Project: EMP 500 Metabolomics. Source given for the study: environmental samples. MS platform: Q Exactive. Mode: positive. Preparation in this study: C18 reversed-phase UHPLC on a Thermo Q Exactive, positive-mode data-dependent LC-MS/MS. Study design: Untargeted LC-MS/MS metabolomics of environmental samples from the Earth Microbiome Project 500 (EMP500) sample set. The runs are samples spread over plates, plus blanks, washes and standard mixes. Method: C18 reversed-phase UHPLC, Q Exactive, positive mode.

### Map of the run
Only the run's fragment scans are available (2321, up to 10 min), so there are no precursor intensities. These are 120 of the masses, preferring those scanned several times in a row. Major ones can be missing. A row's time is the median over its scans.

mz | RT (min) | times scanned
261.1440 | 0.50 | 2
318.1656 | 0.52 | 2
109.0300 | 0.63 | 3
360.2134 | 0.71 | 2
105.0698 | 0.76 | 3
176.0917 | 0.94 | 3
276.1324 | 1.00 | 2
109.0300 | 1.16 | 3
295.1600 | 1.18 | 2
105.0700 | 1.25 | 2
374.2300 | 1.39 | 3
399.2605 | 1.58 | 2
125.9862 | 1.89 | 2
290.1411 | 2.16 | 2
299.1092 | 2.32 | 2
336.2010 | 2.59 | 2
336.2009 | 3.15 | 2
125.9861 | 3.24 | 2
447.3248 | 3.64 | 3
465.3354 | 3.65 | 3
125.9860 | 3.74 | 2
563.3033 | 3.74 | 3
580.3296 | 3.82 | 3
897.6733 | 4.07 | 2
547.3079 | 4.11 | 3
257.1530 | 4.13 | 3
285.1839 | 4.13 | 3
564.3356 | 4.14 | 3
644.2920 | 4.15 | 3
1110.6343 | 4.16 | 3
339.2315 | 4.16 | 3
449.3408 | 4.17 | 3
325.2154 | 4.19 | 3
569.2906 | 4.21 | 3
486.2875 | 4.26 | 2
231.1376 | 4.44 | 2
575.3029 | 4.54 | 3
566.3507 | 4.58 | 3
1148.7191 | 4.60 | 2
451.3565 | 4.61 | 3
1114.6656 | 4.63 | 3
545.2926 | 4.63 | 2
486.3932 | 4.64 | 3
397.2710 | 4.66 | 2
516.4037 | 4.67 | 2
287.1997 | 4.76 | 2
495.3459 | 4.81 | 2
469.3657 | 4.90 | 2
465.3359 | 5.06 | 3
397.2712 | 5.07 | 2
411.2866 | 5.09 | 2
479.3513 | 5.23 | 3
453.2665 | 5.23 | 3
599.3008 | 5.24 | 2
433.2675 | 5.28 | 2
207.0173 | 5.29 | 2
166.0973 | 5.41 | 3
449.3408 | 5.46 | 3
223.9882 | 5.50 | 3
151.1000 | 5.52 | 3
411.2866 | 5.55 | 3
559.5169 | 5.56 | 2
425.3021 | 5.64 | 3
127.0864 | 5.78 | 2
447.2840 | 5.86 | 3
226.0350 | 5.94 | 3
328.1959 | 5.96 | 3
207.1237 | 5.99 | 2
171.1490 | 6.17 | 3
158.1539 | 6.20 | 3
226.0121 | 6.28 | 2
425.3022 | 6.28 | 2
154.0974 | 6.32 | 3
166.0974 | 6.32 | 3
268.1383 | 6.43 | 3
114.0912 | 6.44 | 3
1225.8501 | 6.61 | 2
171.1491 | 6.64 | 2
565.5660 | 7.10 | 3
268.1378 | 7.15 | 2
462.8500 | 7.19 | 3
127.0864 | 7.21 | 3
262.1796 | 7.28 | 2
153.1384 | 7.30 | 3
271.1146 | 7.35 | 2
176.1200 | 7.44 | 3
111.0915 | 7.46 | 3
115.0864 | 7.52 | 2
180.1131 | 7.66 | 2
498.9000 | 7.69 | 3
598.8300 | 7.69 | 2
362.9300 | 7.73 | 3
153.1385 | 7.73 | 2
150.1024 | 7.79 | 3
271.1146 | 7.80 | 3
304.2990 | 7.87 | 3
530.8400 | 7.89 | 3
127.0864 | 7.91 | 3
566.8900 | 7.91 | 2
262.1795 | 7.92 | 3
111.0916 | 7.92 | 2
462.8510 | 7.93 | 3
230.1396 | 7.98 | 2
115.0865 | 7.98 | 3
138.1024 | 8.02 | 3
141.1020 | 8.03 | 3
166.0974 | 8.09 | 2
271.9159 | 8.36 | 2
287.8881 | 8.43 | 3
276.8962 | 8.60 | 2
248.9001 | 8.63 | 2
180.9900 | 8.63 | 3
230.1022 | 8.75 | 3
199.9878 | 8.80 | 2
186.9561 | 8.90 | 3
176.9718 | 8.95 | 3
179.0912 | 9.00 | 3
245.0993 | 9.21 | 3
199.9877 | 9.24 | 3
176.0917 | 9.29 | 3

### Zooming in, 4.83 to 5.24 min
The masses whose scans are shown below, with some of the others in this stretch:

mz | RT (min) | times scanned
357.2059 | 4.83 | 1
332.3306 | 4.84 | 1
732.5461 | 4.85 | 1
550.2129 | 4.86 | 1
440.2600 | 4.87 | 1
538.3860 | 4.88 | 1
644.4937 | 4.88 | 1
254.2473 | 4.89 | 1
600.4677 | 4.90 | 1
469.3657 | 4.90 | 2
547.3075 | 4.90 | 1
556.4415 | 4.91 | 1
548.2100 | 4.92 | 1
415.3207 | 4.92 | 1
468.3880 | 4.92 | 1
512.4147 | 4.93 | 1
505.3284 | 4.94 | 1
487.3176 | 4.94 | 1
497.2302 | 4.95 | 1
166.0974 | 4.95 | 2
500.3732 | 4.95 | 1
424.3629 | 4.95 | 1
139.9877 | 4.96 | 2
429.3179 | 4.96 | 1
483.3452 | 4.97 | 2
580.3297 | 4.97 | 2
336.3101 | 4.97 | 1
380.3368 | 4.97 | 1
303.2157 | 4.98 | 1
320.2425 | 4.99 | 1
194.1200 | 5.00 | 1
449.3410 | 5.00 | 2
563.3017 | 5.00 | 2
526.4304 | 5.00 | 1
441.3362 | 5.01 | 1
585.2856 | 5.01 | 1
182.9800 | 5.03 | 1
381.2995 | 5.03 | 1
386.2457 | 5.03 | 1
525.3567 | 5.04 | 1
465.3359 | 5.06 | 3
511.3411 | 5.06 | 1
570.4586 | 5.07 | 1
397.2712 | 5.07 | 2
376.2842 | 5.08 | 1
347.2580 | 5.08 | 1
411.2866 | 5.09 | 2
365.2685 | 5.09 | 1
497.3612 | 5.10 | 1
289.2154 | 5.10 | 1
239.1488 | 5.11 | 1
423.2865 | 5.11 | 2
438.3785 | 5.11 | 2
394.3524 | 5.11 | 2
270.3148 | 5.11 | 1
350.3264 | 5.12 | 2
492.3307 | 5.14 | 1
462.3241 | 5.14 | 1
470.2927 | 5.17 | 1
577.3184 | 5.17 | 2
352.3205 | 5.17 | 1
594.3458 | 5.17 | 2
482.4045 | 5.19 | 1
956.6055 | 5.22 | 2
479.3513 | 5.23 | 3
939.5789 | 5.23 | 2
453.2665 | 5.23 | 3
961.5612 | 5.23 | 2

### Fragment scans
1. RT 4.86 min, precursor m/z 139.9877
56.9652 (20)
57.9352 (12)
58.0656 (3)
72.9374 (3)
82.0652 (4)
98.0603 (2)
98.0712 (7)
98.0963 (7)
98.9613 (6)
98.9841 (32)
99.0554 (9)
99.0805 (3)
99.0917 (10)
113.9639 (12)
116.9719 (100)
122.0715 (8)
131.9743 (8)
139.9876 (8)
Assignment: Reads as inorganic or metal-containing ion. (p = 0.80)

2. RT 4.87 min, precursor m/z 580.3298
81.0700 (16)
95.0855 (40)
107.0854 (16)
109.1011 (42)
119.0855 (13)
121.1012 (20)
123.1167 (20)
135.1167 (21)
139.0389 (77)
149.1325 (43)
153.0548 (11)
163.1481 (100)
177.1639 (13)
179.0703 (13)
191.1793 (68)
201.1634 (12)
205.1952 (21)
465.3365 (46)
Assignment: By mass alone: 163.1481 C12H19+, 149.1325 C11H17+, 139.0389 C7H7O3+, 109.1011 C8H13+, 95.0855 C7H11+.

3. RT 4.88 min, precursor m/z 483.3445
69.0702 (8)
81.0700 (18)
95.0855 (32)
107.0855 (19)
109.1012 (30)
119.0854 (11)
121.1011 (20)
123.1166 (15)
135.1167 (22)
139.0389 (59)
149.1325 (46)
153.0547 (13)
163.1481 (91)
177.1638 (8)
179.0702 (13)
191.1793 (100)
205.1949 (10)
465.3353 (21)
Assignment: Neutral losses: H2O to 465.3353. By mass alone: 163.1481 C12H19+, 149.1325 C11H17+, 139.0389 C7H7O3+, 109.1012 C8H13+, 95.0855 C7H11+. Formula candidates: C31H47O4+ 0.66.

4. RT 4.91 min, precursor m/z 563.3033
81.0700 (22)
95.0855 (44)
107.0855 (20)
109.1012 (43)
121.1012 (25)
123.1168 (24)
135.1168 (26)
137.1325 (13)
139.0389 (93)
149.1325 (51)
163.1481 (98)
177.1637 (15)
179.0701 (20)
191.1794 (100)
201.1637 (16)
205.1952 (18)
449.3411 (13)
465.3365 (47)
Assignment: By mass alone: 163.1481 C12H19+, 149.1325 C11H17+, 139.0389 C7H7O3+, 109.1012 C8H13+, 95.0855 C7H11+. Formula candidates: C31H47O7S+ 0.65. If right, neutral C31H46O7S, [M+H]+.

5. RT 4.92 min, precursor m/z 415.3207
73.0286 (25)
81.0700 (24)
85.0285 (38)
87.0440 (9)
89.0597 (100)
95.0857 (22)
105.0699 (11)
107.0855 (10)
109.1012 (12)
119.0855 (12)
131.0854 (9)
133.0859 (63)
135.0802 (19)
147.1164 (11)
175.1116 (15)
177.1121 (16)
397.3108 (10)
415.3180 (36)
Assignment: Peaks explained: 175.1116 C12H15O+, 135.0802 C9H11O+, 95.0857 C7H11+, 85.0285 C4H5O2+, 81.0700 C6H9+, 73.0286 C3H5O2+. Ion formula C27H43O3+; adduct and structure open. (p = 0.97) Likely class: Steroids and steroid derivatives.

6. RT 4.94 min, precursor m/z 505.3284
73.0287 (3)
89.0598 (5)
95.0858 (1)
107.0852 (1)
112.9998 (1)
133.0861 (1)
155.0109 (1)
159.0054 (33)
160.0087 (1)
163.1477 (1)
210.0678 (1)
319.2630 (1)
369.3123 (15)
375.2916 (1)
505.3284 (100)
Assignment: Tentative composition C26H50O7P+. Another ion of the same compound would help confirm this. (p = 0.69)

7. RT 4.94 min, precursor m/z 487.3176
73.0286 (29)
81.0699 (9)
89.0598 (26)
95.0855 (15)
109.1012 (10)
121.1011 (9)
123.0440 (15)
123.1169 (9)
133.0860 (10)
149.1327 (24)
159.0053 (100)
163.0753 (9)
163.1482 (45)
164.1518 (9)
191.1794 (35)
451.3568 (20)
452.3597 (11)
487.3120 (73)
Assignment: By mass alone: 163.1482 C12H19+, 149.1327 C11H17+, 95.0855 C7H11+, 89.0598 C4H9O2+, 73.0286 C3H5O2+. Often a marker: 89.0598 (polyethylene glycol unit); isomers are possible. Formula candidates: C26H48O6P+ 0.35.

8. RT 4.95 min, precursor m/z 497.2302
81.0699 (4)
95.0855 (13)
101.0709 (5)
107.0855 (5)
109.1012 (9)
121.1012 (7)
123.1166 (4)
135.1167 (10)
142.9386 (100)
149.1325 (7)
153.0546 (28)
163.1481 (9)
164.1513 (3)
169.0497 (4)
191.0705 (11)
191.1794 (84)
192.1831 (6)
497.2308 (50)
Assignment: By mass alone: 163.1481 C12H19+, 153.0546 C8H9O3+, 135.1167 C10H15+, 109.1012 C8H13+, 95.0855 C7H11+.

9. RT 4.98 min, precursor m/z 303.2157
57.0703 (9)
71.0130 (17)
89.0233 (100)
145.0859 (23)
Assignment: [M+H]+ of C16H30O5; best candidate, uncertain: dibutyl 2-butoxybutanedioate, CCCCOC(=O)CC(OCCCC)C(=O)OCCCC. (p = 0.60).
Chance of each structure for C16H30O5 [M+H]+:
  0.60 dibutyl 2-butoxybutanedioate, CCCCOC(=O)CC(OCCCC)C(=O)OCCCC
  0.09 bis(2-methylpropyl) 2-(2-methylpropoxy)butanedioate, CC(C)COC(=O)CC(OCC(C)C)C(=O)OCC(C)C
  0.31 not listed

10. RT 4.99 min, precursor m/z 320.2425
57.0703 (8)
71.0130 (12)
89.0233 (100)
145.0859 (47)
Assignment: Comes out with scan 9, and together they fit one molecule, C16H30O5, as [M+H]+ there and [M+NH4]+ here. The ion is then C16H34NO5+.

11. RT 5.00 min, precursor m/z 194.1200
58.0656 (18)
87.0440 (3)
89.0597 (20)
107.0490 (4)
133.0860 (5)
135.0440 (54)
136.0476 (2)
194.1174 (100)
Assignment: Fragments: 135.0440 C8H7O2+, 107.0490 C7H7O+, 87.0440 C4H7O2+, 58.0656 C3H8N+. C11H16NO2+; most likely C11H15NO2 as [M+H]+. No structure assigned. (p = 0.83).
Chance of each structure for C11H15NO2 [M+H]+:
  0.20 Butyl 4-aminobenzoate, CCCCOC(=O)c1ccc(N)cc1
  0.04 pentyl pyridine-4-carboxylate, CCCCCOC(=O)c1ccncc1
  0.76 not listed

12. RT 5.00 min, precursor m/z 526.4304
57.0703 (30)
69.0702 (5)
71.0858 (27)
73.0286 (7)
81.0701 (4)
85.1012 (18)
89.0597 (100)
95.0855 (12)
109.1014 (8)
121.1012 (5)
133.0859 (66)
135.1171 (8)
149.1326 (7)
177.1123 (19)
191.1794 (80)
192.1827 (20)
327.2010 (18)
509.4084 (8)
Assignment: Assigned product ions: 327.2010 C14H31O8+, 191.1794 C14H23+, 95.0855 C7H11+, 85.1012 C6H13+, 71.0858 C5H11+, 57.0703 C4H9+. C27H60NO8+; most likely C27H56O8 as [M+NH4]+. No structure assigned. (p = 0.91) Likely class: Organooxygen compounds.

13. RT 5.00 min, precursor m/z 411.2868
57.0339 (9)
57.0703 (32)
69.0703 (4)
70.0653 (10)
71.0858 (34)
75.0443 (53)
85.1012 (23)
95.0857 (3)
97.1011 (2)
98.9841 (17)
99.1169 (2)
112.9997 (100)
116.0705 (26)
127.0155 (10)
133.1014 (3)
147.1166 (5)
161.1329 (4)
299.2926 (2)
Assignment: By mass alone: 116.0705 C5H10NO2+, 85.1012 C6H13+, 75.0443 C3H7O2+, 71.0858 C5H11+, 57.0703 C4H9+.

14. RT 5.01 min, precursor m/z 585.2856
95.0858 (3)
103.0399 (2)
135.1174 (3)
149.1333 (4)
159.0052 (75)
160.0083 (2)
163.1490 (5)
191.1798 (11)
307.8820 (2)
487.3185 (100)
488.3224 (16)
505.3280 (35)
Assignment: Neutral losses: SO3 to 505.3280. Assigned product ions: 505.3280 C31H46NaO4+, 487.3185 C31H44NaO3+, 191.1798 C14H23+, 159.0052 C7H4NaO3+. C31H46NaO7S+; most likely C31H46O7S as [M+Na]+. No structure assigned. (p = 0.90) Likely class: Prenol lipids.

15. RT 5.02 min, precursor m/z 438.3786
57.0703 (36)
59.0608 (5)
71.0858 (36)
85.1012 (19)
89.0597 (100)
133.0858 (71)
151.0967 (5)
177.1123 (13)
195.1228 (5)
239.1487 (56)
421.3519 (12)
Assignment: C23H52NO6+; most likely C23H48O6 as [M+NH4]+. No structure assigned. (p = 0.99)

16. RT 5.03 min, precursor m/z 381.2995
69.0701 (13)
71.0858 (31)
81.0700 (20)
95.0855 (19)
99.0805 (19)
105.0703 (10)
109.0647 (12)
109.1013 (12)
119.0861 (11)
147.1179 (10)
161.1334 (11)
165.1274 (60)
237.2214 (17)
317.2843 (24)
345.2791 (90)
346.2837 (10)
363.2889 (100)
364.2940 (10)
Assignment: Assigned ions: 363.2889 C23H39O3+, 345.2791 C23H37O2+, 165.1274 C11H17O+. Ion formula C23H41O4+; adduct and structure open. (p = 0.99)

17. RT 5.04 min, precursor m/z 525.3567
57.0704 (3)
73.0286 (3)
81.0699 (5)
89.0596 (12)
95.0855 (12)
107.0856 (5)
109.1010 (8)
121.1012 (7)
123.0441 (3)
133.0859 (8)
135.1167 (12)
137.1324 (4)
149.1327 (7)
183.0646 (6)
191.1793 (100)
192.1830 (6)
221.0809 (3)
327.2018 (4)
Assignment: Fragment formulas: 191.1793 C14H23+, 135.1167 C10H15+, 109.1010 C8H13+, 95.0855 C7H11+. Tentative composition C33H49O5+. (p = 0.78)

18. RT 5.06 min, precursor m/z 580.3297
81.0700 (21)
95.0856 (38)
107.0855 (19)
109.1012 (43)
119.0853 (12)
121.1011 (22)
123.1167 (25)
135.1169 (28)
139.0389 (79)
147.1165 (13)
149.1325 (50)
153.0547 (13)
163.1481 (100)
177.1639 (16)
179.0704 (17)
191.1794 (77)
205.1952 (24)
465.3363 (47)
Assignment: Appears at about the same time as scan 14, and the two masses fit one molecule, C31H46O7S, as [M+Na]+ there and [M+NH4]+ here. That would make the ion C31H50NO7S+.

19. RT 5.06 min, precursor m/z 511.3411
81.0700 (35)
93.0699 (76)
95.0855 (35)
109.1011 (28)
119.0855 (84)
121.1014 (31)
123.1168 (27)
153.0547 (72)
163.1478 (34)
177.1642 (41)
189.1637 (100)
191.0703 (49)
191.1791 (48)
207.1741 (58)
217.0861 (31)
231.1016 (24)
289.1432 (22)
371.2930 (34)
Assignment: Tentative composition C32H47O5+. (p = 0.75)

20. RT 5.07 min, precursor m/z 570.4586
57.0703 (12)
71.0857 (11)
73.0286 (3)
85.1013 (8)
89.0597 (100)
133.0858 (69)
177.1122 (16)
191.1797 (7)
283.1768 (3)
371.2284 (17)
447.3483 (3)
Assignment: C29H64NO9+; most likely C29H60O9 as [M+NH4]+. No structure assigned. (p = 0.94).
Chance of each structure for C29H60O9 [M+NH4]+:
  0.26 CCCCCCCCCCCC(C)OCCOCCOCCOCCOCCOCCOCCOCCO
  0.14 CCCCCCCCCCCCCOCCOCCOCCOCCOCCOCCOCCOCCO
  0.04 CCCCCCCCCCC(CC)OCCOCCOCCOCCOCCOCCOCCOCCO (in silico)
  0.03 CCCCCCC(CCCCCC)OCCOCCOCCOCCOCCOCCOCCOCCO (in silico)
  0.53 not listed

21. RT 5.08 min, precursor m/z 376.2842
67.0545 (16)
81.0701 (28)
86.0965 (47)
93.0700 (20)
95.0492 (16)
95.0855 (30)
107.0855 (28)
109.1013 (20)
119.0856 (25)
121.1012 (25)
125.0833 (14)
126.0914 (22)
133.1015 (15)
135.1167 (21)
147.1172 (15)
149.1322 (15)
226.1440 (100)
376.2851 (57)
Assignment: Tentative composition C23H38NO3+. (p = 0.84)

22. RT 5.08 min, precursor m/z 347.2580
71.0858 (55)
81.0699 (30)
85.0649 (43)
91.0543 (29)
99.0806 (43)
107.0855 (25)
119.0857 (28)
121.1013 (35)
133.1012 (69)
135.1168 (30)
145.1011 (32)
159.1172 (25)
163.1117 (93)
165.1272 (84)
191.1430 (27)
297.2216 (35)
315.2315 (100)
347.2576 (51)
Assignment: Assigned ions: 315.2315 C21H31O2+, 165.1272 C11H17O+, 163.1117 C11H15O+, 133.1012 C10H13+, 85.0649 C5H9O+, 71.0858 C5H11+. Ion formula C22H35O3+; adduct and structure open. (p = 1.00)

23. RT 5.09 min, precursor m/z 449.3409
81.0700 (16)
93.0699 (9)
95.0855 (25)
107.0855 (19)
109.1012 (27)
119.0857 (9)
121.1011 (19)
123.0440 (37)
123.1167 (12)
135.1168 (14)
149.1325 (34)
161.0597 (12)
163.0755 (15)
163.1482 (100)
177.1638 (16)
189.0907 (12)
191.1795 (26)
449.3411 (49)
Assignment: Assigned ions: 163.1482 C12H19+, 123.0440 C7H7O2+. Tentative composition C31H45O2+. (p = 0.89)

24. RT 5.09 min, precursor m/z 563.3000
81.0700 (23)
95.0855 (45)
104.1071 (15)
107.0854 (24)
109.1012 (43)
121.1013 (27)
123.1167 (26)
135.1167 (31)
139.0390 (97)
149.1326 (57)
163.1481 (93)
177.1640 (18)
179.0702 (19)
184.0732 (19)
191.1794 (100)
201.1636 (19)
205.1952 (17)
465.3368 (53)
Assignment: Elutes with scan 14, and together they fit one molecule, C31H46O7S, as [M+Na]+ there and [M+H]+ here. That would make the ion C31H47O7S+.

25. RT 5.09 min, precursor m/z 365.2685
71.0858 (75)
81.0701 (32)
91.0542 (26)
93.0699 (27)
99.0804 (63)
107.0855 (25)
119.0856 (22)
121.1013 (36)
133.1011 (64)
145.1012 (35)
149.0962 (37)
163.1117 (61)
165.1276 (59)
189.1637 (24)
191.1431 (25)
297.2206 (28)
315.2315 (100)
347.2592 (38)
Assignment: Ion formula C22H37O4+; adduct and structure open. (p = 0.99)

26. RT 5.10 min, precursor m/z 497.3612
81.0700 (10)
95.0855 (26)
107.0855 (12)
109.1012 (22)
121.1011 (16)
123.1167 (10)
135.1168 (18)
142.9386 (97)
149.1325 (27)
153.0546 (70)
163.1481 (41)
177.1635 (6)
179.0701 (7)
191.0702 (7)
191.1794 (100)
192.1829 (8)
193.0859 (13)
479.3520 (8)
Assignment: Ion formula C32H49O4+; adduct and structure open. (p = 0.99)

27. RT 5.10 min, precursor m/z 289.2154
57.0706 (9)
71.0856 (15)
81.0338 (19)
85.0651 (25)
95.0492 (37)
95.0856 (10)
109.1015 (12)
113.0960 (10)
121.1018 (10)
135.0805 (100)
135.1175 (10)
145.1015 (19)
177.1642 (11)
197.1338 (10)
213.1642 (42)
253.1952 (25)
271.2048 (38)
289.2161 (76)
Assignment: Assigned product ions: 271.2048 C19H27O+, 213.1642 C16H21+, 135.0805 C9H11O+, 95.0492 C6H7O+. Ion formula C19H29O2+; adduct and structure open. (p = 1.00)

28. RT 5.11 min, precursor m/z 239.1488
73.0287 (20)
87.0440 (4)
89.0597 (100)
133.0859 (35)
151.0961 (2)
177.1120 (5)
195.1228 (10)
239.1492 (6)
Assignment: Likely pentaethylene glycol, OCCOCCOCCOCCOCCO or a close isomer (C10H22O6, [M+H]+). (p = 0.82). Likely class: Organooxygen compounds.
Chance of each structure for C10H22O6 [M+H]+:
  0.44 pentaethylene glycol, OCCOCCOCCOCCOCCO
  0.56 not listed

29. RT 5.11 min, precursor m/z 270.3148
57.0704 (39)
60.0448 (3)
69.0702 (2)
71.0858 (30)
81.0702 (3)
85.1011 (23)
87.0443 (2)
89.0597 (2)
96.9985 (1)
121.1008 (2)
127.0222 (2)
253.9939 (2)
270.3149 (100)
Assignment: Ion formula C18H40N+; adduct and structure open. (p = 1.00)

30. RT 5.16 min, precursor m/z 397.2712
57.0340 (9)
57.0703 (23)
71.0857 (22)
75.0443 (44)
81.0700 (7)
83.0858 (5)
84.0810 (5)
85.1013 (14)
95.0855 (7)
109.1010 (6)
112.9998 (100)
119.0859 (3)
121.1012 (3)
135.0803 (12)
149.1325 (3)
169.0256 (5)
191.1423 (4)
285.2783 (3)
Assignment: Fragment formulas: 112.9998 CH6O4P+, 75.0443 C3H7O2+, 57.0703 C4H9+. C19H42O6P+; most likely C19H41O6P as [M+H]+. No structure assigned. (p = 0.92).
Chance of each structure for C19H41O6P [M+H]+:
  0.13 CCCCCCCCCCCCCCCOCC(O)COP(=O)(O)OC (in silico)
  0.87 not listed

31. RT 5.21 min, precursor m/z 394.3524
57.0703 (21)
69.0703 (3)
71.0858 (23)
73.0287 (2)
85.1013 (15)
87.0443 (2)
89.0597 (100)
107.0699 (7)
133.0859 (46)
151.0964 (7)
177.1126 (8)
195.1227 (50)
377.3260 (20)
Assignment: C21H48NO5+; most likely C21H44O5 as [M+NH4]+. No structure assigned. (p = 0.99) Likely class: Organooxygen compounds.

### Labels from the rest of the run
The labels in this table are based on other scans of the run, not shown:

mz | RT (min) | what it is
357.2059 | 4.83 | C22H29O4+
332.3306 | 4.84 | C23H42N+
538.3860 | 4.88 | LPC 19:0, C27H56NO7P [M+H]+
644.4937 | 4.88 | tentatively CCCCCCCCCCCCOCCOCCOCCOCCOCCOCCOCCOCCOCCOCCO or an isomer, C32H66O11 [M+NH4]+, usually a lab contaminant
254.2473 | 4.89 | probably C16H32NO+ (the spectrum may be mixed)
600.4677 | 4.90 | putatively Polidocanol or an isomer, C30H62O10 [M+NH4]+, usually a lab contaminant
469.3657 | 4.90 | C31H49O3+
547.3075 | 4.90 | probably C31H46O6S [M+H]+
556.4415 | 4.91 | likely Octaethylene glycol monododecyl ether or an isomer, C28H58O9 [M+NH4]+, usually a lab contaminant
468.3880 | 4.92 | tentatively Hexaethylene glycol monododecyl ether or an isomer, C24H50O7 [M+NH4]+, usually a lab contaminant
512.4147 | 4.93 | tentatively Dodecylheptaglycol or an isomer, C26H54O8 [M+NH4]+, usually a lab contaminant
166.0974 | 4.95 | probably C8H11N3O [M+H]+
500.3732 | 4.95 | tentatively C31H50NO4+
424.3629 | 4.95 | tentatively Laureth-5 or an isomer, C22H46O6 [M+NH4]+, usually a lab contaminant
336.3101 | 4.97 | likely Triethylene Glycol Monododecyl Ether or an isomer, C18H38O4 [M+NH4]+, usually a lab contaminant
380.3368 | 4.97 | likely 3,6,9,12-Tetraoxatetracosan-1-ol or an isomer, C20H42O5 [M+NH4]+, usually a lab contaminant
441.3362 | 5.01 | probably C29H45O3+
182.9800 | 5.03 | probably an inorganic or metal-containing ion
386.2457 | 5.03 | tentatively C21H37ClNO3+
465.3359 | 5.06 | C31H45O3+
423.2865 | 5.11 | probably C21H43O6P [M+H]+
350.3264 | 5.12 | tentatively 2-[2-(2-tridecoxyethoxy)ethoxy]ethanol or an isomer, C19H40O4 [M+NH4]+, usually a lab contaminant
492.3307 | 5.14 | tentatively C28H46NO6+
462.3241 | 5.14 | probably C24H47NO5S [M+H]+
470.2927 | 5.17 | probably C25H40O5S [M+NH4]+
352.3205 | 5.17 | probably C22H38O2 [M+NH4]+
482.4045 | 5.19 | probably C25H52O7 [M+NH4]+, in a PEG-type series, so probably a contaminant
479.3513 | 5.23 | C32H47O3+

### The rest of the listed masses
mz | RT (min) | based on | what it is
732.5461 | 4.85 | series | probably an ethoxylated polymer, one of a series 44.026 Da apart in neutral mass
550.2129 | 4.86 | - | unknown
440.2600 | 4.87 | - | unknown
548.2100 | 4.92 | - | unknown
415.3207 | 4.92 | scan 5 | C27H43O3+
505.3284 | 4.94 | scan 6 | tentatively C26H50O7P+
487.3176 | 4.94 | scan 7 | unknown
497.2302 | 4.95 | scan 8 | unknown
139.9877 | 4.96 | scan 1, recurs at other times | probably an inorganic or metal-containing ion (perhaps background, or a peak's tail)
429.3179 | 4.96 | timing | probably [M+Na]+ of the molecule that gives 424.3629 (tentatively Laureth-5 or an isomer), usually a lab contaminant
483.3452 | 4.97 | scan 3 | unknown
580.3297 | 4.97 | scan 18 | probably C31H46O7S [M+NH4]+
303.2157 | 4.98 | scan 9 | tentatively dibutyl 2-butoxybutanedioate, C16H30O5 [M+H]+, usually a lab contaminant
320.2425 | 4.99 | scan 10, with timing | probably [M+NH4]+ of the molecule that gives 303.2157 (tentatively dibutyl 2-butoxybutanedioate), usually a lab contaminant
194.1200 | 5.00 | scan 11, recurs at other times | probably C11H15NO2 [M+H]+ (perhaps background, or a peak's tail)
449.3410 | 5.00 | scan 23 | tentatively C31H45O2+
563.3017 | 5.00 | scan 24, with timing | probably [M+H]+ of the molecule that gives 580.3297 (C31H46O7S)
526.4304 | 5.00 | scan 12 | probably C27H56O8 [M+NH4]+, in a PEG-type series, so probably a contaminant
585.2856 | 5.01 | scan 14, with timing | probably [M+Na]+ of the molecule that gives 580.3297 (C31H46O7S)
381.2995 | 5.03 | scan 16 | C23H41O4+
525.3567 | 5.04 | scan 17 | tentatively C33H49O5+
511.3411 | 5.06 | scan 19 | tentatively C32H47O5+
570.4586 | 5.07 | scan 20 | probably C29H60O9 [M+NH4]+, in a PEG-type series, so probably a contaminant
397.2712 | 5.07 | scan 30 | probably C19H41O6P [M+H]+
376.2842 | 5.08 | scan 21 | tentatively C23H38NO3+
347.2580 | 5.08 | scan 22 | C22H35O3+
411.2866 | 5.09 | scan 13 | unknown
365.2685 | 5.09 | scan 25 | C22H37O4+
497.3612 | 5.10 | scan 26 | C32H49O4+
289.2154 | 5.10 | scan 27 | C19H29O2+
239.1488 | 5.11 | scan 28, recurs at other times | likely pentaethylene glycol or an isomer, C10H22O6 [M+H]+, usually a lab contaminant (perhaps background, or a peak's tail)
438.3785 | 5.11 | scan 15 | probably C23H48O6 [M+NH4]+, in a PEG-type series, so probably a contaminant
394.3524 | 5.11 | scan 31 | probably C21H44O5 [M+NH4]+, in a PEG-type series, so probably a contaminant
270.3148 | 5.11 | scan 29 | C18H40N+
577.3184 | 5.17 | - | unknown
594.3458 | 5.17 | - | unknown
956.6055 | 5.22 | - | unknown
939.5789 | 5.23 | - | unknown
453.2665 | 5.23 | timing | probably [M+H]+ of the molecule that gives 470.2927 (C25H40O5S)
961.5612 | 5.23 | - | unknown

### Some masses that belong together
- At 4.95 min, 2 masses probably come from one molecule, tentatively Laureth-5 or an isomer (C22H46O6), usually a lab contaminant: 424.3629 [M+NH4]+ and 429.3179 [M+Na]+.
- At 4.97 min, 3 masses probably come from one molecule, C31H46O7S: 580.3297 [M+NH4]+, 563.3017 [M+H]+ and 585.2856 [M+Na]+.
- At 4.98 min, 2 masses probably come from one molecule, tentatively dibutyl 2-butoxybutanedioate (C16H30O5), usually a lab contaminant: 303.2157 [M+H]+ and 320.2425 [M+NH4]+.
- At 5.17 min, 2 masses probably come from one molecule, C25H40O5S: 470.2927 [M+NH4]+ and 453.2665 [M+H]+.